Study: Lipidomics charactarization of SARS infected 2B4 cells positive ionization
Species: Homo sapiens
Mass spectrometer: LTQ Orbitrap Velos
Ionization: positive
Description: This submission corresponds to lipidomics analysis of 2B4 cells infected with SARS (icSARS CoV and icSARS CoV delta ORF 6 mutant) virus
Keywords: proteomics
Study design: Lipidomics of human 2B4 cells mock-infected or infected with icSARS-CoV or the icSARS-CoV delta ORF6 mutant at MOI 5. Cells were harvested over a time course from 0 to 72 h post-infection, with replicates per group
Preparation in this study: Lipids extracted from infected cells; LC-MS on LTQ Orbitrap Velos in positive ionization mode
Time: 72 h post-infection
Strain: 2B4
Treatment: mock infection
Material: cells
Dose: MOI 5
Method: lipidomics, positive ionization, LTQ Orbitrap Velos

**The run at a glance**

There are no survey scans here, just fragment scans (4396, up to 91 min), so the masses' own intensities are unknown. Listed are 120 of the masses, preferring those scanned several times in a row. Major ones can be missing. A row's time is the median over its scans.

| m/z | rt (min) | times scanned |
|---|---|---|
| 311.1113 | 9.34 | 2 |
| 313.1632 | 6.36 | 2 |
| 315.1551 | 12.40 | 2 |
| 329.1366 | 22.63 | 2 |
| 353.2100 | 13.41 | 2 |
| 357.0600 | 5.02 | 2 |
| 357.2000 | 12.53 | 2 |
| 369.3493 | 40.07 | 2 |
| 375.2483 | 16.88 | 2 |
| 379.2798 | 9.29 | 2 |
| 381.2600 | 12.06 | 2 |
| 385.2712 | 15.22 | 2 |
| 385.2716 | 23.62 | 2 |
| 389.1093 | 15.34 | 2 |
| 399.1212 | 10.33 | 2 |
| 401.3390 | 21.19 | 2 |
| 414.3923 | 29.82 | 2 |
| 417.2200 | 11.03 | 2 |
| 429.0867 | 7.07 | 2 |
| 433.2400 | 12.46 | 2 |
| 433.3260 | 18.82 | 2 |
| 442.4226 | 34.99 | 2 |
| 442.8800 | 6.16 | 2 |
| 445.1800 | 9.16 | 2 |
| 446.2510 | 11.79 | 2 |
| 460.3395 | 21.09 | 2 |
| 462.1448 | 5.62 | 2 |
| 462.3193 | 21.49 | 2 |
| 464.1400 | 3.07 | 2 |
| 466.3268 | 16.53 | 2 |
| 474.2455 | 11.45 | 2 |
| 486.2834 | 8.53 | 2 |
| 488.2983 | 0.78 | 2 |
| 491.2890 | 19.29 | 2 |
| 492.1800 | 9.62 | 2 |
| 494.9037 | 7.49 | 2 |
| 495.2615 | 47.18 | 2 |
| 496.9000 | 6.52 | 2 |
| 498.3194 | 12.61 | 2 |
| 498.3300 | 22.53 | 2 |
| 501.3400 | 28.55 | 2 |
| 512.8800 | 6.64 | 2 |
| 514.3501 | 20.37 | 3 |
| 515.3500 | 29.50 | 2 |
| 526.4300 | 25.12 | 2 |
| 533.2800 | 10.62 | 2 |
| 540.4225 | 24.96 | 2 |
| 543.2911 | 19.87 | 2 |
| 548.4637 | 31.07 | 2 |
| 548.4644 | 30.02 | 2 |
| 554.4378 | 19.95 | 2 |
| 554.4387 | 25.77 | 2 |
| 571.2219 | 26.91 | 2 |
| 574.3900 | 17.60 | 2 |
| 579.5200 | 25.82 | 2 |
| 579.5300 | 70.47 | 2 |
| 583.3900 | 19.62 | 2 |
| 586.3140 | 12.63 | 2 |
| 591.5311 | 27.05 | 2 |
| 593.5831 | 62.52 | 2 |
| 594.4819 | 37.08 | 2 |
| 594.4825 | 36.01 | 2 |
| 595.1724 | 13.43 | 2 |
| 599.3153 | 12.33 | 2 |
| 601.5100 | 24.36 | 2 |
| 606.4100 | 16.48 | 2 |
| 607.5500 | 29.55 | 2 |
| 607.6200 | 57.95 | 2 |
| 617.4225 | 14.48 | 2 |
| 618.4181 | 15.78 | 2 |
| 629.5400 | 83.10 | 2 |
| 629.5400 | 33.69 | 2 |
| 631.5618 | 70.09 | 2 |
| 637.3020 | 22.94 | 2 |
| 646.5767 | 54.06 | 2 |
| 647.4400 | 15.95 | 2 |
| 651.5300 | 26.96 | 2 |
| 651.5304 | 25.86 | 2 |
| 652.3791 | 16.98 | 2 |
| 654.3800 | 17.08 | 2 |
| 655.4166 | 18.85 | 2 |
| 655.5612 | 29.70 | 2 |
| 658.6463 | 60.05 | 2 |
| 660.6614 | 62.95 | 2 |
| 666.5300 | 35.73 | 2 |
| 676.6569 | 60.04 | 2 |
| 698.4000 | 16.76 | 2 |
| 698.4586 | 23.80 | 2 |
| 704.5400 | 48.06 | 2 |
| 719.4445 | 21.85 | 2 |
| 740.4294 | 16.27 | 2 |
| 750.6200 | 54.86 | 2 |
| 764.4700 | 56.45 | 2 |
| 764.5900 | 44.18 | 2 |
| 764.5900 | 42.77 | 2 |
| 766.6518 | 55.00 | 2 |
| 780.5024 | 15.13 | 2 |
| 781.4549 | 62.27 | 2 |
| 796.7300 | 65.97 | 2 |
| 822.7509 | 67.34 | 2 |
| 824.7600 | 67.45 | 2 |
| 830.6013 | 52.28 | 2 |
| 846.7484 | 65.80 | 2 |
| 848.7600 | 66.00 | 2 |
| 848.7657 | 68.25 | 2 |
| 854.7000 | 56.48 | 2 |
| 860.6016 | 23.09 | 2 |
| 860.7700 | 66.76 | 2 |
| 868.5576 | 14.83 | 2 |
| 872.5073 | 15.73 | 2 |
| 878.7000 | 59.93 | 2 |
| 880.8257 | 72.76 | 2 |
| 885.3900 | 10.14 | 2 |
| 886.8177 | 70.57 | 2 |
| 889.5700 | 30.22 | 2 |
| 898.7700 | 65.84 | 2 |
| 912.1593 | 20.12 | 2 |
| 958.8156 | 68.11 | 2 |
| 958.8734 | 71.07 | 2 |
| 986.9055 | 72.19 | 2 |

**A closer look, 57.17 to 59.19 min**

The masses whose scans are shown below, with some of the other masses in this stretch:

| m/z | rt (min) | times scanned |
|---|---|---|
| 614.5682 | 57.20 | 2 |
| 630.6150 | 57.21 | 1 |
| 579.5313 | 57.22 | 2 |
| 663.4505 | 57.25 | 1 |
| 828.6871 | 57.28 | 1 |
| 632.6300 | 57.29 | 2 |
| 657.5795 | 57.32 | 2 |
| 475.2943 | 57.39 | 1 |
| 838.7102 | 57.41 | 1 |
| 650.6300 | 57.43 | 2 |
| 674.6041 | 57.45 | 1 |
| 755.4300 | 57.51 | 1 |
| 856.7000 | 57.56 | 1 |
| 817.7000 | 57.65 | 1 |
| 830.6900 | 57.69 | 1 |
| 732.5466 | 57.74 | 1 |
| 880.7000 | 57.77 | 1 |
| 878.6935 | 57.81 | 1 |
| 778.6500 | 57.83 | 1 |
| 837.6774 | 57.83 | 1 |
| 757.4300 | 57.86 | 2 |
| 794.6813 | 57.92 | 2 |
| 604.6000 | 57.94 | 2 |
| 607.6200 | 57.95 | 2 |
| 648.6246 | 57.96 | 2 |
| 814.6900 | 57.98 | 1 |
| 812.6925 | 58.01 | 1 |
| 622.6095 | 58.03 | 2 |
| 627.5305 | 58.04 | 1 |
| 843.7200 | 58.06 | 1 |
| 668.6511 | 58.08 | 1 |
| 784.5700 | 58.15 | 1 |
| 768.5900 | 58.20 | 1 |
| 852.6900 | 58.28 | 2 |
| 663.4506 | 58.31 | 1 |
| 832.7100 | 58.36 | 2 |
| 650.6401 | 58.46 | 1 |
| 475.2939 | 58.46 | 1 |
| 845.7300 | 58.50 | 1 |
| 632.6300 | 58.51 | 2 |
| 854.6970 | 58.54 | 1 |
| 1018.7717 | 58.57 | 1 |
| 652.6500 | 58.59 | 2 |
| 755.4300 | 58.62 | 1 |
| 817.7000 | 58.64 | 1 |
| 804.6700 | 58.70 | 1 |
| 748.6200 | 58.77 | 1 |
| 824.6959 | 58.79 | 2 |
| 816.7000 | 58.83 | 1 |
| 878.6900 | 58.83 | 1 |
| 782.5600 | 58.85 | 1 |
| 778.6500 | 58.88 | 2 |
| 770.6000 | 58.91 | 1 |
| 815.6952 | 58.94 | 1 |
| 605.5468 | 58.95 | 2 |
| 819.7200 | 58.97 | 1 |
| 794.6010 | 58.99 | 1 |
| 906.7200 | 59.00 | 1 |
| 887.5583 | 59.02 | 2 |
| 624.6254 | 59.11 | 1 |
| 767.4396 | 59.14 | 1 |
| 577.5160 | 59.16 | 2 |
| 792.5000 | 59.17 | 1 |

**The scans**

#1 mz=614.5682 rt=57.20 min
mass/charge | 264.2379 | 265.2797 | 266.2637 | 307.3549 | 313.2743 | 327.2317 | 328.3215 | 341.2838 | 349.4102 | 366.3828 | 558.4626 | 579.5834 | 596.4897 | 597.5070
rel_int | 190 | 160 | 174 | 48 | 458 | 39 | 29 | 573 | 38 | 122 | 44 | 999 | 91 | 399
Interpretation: Tentative composition C37H76NO5+.

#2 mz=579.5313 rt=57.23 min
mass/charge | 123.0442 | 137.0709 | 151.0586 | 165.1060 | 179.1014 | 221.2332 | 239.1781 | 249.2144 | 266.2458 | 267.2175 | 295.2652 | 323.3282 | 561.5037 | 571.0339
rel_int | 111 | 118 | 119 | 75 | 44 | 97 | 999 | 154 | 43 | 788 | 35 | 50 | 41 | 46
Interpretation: Ion formula C37H71O4+; adduct and structure open. A better scan would help confirm this.

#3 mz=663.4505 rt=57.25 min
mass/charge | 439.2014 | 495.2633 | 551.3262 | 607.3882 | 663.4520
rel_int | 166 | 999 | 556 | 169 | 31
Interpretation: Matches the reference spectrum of Tris(2,4-di-tert-butylphenyl)phosphate. Formula C42H63O4P, ion [M+H]+, structure CC(C)(C)c1ccc(OP(=O)(Oc2ccc(C(C)(C)C)cc2C(C)(C)C)Oc2ccc(C(C)(C)C)cc2C(C)(C)C)c(C(C)(C)C)c1. (Organic phosphoric acids and derivatives).
Fragment ions: m/z 439.2014 C26H32O4P+; m/z 495.2633 C30H40O4P+; m/z 551.3262 C34H48O4P+; m/z 607.3882 C38H56O4P+; m/z 663.4520 C42H64O4P+ precursor

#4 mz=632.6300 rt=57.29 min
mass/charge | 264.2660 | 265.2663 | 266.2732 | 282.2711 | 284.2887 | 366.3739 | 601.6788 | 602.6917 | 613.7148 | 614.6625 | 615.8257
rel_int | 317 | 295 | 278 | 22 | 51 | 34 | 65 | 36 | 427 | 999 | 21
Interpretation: Fragments are those of a ceramide. Mass fits Cer 18:1;O2/24:0, C42H83NO3, as [M+H-H2O]+.

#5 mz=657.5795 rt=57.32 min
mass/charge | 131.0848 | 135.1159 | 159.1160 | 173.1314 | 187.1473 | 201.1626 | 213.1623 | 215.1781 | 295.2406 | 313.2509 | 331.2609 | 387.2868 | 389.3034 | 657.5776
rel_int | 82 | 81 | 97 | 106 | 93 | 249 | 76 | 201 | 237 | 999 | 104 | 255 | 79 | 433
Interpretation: Ion formula C43H77O4+; adduct and structure open. Likely class: Glycerolipids.
Fragment ions: m/z 131.0848 C10H11+; m/z 135.1159 C10H15+; m/z 159.1160 C12H15+; m/z 173.1314 C13H17+; m/z 187.1473 C14H19+; m/z 201.1626 C15H21+; m/z 213.1623 C16H21+; m/z 215.1781 C16H23+; m/z 295.2406 C22H31+; m/z 313.2509 C22H33O+; m/z 331.2609 C22H35O2+; m/z 387.2868 C25H39O3+; m/z 389.3034 C25H41O3+; m/z 657.5776 C43H77O4+ precursor

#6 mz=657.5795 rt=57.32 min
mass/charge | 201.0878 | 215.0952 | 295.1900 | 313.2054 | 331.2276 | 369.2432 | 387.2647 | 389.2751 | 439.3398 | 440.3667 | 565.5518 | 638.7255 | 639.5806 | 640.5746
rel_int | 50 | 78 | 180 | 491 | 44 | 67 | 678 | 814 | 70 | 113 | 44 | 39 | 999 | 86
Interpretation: Ion formula C43H77O4+; adduct and structure open. A better scan would help confirm this. Some main peaks are unassigned, so the spectrum may be mixed.

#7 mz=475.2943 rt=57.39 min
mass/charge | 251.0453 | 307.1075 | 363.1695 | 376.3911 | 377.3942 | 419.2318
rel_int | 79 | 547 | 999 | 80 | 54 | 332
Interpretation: Ion C28H44O4P+, likely [M+H]+ of C28H43O4P; structure open. Likely class: Organic phosphoric acids and derivatives.
Fragment ions: m/z 251.0453 C12H12O4P+; m/z 307.1075 C16H20O4P+; m/z 363.1695 C20H28O4P+; m/z 419.2318 C24H36O4P+
Ranked candidates for C28H43O4P [M+H]+: bis(2,4-ditert-butylphenyl) hydrogen phosphate, CC(C)(C)c1ccc(OP(=O)(O)Oc2ccc(C(C)(C)C)cc2C(C)(C)C)c(C(C)(C)C)c1 (0.35); other (0.65)

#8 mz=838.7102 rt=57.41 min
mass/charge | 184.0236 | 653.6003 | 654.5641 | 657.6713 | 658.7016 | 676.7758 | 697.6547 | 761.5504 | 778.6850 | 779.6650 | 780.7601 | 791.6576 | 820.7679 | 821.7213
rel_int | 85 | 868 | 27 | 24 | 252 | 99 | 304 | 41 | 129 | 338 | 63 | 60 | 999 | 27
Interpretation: Tentative composition C50H96NO8+. A better scan would help confirm this.

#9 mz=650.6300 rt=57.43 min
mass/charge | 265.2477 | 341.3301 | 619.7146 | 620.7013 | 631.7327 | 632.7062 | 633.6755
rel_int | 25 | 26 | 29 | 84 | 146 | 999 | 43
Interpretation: Reads as inorganic or metal-containing ion. A better scan would help confirm this.

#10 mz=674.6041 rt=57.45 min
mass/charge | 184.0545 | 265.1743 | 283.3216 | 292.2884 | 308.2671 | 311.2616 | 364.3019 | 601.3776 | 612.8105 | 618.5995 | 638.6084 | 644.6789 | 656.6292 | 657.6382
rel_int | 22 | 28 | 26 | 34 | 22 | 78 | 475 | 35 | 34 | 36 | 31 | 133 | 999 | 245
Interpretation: Tentative composition C43H80NO4+. This ion alone may not settle the call.

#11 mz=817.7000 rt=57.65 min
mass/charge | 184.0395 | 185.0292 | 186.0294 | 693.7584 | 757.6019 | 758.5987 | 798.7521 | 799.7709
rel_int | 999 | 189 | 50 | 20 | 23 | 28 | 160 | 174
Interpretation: Tentatively the lipid PE-Cer 45:1;O2 (C47H95N2O6P, [M+H]+). The selected precursor is its M+2 isotope peak.

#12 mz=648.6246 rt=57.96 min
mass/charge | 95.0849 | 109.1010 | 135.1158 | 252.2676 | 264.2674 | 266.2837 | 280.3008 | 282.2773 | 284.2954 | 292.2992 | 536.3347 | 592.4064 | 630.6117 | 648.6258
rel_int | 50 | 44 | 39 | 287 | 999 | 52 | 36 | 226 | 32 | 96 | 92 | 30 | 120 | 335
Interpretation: Cer 18:1;O2/24:1, C42H81NO3, [M+H]+; ceramide by its class-specific fragments.
Fragment ions: m/z 95.0849 C7H11+; m/z 109.1010 C8H13+; m/z 252.2676 C17H34N+; m/z 264.2674 C18H34N+; m/z 266.2837 C18H36N+; m/z 282.2773 C18H36NO+; m/z 292.2992 C20H38N+; m/z 648.6258 C42H82NO3+ precursor

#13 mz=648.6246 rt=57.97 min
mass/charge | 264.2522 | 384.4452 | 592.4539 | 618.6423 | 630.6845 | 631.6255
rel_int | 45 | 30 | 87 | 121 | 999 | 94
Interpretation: Tentative composition C42H82NO3+. Some main peaks are unassigned, so the spectrum may be mixed.

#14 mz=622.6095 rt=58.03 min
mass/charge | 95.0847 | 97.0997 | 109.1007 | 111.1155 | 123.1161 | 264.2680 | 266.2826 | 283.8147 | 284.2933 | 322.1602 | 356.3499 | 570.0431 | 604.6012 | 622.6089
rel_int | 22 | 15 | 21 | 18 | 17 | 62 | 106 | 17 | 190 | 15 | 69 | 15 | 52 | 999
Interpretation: Ion C40H80NO3+, likely [M+H]+ of C40H79NO3; structure open. Likely class: Sphingolipids.
Fragment ions: m/z 95.0847 C7H11+; m/z 97.0997 C7H13+; m/z 109.1007 C8H13+; m/z 111.1155 C8H15+; m/z 123.1161 C9H15+; m/z 264.2680 C18H34N+; m/z 266.2826 C18H36N+; m/z 284.2933 C18H38NO+; m/z 356.3499 C22H46NO2+; m/z 604.6012 C40H78NO2+; m/z 622.6089 C40H80NO3+ precursor

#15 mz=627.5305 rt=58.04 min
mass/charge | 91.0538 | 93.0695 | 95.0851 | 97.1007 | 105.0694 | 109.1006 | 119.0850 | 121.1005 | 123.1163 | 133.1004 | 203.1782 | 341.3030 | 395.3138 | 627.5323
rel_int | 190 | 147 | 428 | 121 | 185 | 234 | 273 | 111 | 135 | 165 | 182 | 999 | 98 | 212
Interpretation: Ion C41H71O4+, likely [M+H-H2O]+ of C41H72O5; structure open. Likely class: Glycerolipids.
Fragment ions: m/z 91.0538 C7H7+; m/z 93.0695 C7H9+; m/z 95.0851 C7H11+; m/z 97.1007 C7H13+; m/z 105.0694 C8H9+; m/z 109.1006 C8H13+; m/z 119.0850 C9H11+; m/z 121.1005 C9H13+; m/z 123.1163 C9H15+; m/z 133.1004 C10H13+; m/z 203.1782 C15H23+; m/z 341.3030 C21H41O3+; m/z 395.3138 C24H43O4+; m/z 627.5323 C41H71O4+ precursor

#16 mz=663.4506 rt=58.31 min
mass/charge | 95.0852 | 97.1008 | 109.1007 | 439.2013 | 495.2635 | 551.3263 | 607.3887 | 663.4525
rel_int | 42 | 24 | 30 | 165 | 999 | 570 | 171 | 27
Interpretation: [M+H]+, C42H63O4P, CC(C)(C)c1ccc(OP(=O)(Oc2ccc(C(C)(C)C)cc2C(C)(C)C)Oc2ccc(C(C)(C)C)cc2C(C)(C)C)c(C(C)(C)C)c1, Tris(2,4-di-tert-butylphenyl)phosphate [level 2].
Fragment ions: m/z 439.2013 C26H32O4P+; m/z 495.2635 C30H40O4P+; m/z 551.3263 C34H48O4P+; m/z 607.3887 C38H56O4P+; m/z 663.4525 C42H64O4P+ precursor

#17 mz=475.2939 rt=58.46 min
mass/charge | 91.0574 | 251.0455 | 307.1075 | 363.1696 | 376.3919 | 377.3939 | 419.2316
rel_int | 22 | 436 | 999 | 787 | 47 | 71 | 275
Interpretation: Ion C28H44O4P+, likely [M+H]+ of C28H43O4P; structure open. Likely class: Organic phosphoric acids and derivatives.
Fragment ions: m/z 251.0455 C12H12O4P+; m/z 307.1075 C16H20O4P+; m/z 363.1696 C20H28O4P+; m/z 419.2316 C24H36O4P+
Ranked candidates for C28H43O4P [M+H]+: bis(2,4-ditert-butylphenyl) hydrogen phosphate, CC(C)(C)c1ccc(OP(=O)(O)Oc2ccc(C(C)(C)C)cc2C(C)(C)C)c(C(C)(C)C)c1 (0.35); other (0.65)

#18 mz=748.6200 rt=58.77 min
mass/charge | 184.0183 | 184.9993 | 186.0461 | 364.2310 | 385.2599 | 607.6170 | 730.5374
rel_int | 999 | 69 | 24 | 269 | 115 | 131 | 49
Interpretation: Tentative composition C42H87NO7P+. A better scan would help confirm this. Some main peaks are unassigned, so the spectrum may be mixed.

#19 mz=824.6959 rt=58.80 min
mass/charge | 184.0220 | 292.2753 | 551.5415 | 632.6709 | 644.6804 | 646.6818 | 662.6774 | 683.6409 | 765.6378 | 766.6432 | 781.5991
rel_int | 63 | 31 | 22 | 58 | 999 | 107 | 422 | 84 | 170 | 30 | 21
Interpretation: Probably HexCer 43:2;O2, C49H93NO8, as [M+H]+. A better scan would help confirm this.
Fragment ions: m/z 646.6818 C44H88NO+; m/z 662.6774 C44H88NO2+

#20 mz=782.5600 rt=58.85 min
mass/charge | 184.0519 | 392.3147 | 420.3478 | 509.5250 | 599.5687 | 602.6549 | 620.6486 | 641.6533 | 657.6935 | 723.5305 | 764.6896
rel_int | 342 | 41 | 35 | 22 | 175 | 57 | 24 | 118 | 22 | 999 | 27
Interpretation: Tentatively the lipid PC 34:1 (C42H82NO8P, [M+Na]+). A better scan would help confirm this.
Fragment ions: m/z 392.3147 C24H42NO3+; m/z 599.5687 C39H76NaO2+; m/z 723.5305 C42H76O7P+

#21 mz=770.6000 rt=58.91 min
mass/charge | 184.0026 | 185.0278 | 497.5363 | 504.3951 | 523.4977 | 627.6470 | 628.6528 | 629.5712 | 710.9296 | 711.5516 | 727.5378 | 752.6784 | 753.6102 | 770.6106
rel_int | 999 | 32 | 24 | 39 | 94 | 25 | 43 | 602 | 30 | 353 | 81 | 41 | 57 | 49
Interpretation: Tentative composition C42H86NNaO7P+. This ion alone may not settle the call.

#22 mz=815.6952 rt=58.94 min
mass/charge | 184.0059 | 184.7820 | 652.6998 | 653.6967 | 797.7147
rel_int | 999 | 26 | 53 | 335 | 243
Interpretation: Tentative composition C47H96N2O6P+. A better scan would help confirm this.

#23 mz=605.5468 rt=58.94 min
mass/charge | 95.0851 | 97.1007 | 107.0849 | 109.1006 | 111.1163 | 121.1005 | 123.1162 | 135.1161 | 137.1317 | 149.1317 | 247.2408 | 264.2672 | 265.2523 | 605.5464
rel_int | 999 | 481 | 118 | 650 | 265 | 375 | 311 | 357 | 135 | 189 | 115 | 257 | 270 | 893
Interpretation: Ion C39H73O4+, likely [M+H-H2O]+ of C39H74O5; structure open. Likely class: Glycerolipids.
Fragment ions: m/z 95.0851 C7H11+; m/z 97.1007 C7H13+; m/z 107.0849 C8H11+; m/z 109.1006 C8H13+; m/z 111.1163 C8H15+; m/z 121.1005 C9H13+; m/z 123.1162 C9H15+; m/z 135.1161 C10H15+; m/z 137.1317 C10H17+; m/z 149.1317 C11H17+; m/z 247.2408 C18H31+; m/z 265.2523 C18H33O+; m/z 605.5464 C39H73O4+ precursor

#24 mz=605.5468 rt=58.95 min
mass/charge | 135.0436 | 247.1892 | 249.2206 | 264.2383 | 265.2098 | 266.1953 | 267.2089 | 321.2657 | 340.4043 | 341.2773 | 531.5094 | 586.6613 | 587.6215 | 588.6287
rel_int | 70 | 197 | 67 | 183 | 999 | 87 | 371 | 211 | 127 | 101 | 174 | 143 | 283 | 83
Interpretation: Ion formula C39H73O4+; adduct and structure open. A better scan would help confirm this.

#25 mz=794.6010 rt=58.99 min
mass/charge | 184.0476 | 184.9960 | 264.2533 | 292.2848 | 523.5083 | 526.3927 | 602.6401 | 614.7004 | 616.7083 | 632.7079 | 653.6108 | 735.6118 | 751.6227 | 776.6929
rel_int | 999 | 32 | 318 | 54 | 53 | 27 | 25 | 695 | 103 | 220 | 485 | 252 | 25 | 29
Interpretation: Tentative composition C46H85NO7P+. Some main peaks are unassigned, so the spectrum may be mixed.

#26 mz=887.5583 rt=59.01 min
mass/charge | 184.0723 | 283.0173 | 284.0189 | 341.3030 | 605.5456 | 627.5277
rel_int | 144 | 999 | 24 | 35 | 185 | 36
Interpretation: Ion C45H85NaO13P+, likely [M+Na]+ of C45H85O13P; structure open.
Fragment ions: m/z 283.0173 C6H13NaO9P+

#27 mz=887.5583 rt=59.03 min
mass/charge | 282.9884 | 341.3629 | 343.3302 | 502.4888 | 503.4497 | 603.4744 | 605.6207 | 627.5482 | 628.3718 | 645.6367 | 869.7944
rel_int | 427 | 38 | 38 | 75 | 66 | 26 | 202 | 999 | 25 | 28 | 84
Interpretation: Tentatively the lipid PI 38:4 (C47H83O13P, [M+H]+). A better scan would help confirm this.
Fragment ions: m/z 605.6207 C41H81O2+; m/z 627.5482 C45H71O+

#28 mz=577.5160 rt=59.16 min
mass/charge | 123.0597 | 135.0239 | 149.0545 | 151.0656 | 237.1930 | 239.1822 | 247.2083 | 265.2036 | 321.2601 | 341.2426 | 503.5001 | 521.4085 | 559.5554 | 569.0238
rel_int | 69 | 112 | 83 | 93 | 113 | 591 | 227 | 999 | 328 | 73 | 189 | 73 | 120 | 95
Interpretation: Ion formula C37H69O4+; adduct and structure open. A better scan would help confirm this.

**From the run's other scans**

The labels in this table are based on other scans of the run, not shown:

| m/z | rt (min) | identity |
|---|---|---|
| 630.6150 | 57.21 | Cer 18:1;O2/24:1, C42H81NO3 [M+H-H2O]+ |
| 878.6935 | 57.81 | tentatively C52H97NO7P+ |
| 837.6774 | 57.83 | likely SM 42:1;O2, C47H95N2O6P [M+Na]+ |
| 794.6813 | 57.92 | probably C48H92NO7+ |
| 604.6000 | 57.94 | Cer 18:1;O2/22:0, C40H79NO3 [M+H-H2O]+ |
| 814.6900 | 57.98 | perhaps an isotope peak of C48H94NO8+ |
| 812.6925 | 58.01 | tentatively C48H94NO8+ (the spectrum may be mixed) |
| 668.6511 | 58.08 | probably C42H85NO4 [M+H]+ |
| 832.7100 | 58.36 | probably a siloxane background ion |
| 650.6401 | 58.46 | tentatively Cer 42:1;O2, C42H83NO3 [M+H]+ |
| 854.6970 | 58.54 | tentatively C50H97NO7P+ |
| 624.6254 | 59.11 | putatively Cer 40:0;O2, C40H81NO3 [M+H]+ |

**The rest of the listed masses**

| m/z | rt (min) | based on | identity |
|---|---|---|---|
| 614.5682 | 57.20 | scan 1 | tentatively C37H76NO5+ |
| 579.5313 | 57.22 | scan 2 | probably C37H71O4+ |
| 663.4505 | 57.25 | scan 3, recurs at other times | putatively Tris(2,4-di-tert-butylphenyl)phosphate, C42H63O4P [M+H]+, usually a lab contaminant (perhaps background, or a peak's tail) |
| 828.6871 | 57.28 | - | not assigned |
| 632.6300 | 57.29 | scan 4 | Cer 18:1;O2/24:0, C42H83NO3 [M+H-H2O]+ |
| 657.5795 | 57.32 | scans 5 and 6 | C43H77O4+ |
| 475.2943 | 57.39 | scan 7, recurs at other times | probably C28H43O4P [M+H]+ (perhaps background, or a peak's tail) |
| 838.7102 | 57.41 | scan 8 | tentatively C50H96NO8+ |
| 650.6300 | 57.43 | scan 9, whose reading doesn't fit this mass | not assigned |
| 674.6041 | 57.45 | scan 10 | tentatively C43H80NO4+ |
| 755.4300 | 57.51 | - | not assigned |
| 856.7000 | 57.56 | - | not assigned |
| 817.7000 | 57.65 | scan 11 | perhaps an isotope peak of C47H96N2O6P+ |
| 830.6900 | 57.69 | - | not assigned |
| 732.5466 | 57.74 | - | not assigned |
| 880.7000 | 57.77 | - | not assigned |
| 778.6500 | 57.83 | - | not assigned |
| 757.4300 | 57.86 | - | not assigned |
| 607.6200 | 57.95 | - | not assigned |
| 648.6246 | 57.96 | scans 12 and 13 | Cer 18:1;O2/24:1, C42H81NO3 [M+H]+ |
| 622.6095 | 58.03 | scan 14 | probably C40H79NO3 [M+H]+ |
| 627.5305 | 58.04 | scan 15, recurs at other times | probably C41H72O5 [M+H-H2O]+ (perhaps background, or a peak's tail) |
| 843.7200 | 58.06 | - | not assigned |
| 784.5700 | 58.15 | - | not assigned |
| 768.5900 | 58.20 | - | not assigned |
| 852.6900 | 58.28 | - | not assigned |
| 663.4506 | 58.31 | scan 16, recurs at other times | putatively Tris(2,4-di-tert-butylphenyl)phosphate, C42H63O4P [M+H]+, usually a lab contaminant (perhaps background, or a peak's tail) |
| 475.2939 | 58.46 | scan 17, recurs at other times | probably C28H43O4P [M+H]+ (perhaps background, or a peak's tail) |
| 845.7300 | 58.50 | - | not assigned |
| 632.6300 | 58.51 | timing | probably [M+H-H2O]+ of the molecule that gives 650.6401 (tentatively Cer 42:1;O2) |
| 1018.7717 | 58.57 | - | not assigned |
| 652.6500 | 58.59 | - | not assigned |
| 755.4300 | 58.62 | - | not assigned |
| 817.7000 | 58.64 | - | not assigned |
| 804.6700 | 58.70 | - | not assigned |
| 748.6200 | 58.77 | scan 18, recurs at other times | tentatively C42H87NO7P+ (the spectrum may be mixed) (perhaps background, or a peak's tail) |
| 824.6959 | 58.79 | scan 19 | likely HexCer 43:2;O2, C49H93NO8 [M+H]+ |
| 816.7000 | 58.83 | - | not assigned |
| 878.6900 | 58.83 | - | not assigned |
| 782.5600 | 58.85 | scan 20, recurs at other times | tentatively PC 34:1, C42H82NO8P [M+Na]+ (perhaps background, or a peak's tail) |
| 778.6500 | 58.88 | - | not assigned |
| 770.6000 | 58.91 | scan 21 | tentatively C42H86NNaO7P+ |
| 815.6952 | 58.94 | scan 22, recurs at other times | tentatively C47H96N2O6P+ (perhaps background, or a peak's tail) |
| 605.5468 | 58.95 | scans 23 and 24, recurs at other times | probably C39H74O5 [M+H-H2O]+ (perhaps background, or a peak's tail) |
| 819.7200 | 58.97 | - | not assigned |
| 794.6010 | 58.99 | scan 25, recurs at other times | tentatively C46H85NO7P+ (the spectrum may be mixed) (perhaps background, or a peak's tail) |
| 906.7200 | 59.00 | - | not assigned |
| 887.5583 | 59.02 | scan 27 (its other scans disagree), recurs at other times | tentatively PI 38:4, C47H83O13P [M+H]+ (perhaps background, or a peak's tail) |
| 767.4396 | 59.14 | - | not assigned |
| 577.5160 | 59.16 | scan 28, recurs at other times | probably C37H69O4+ (perhaps background, or a peak's tail) |
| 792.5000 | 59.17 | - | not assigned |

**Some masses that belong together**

- At 58.46 min, 2 masses probably come from one molecule, tentatively Cer 42:1;O2 (C42H83NO3): 650.6401 [M+H]+ and 632.6300 [M+H-H2O]+.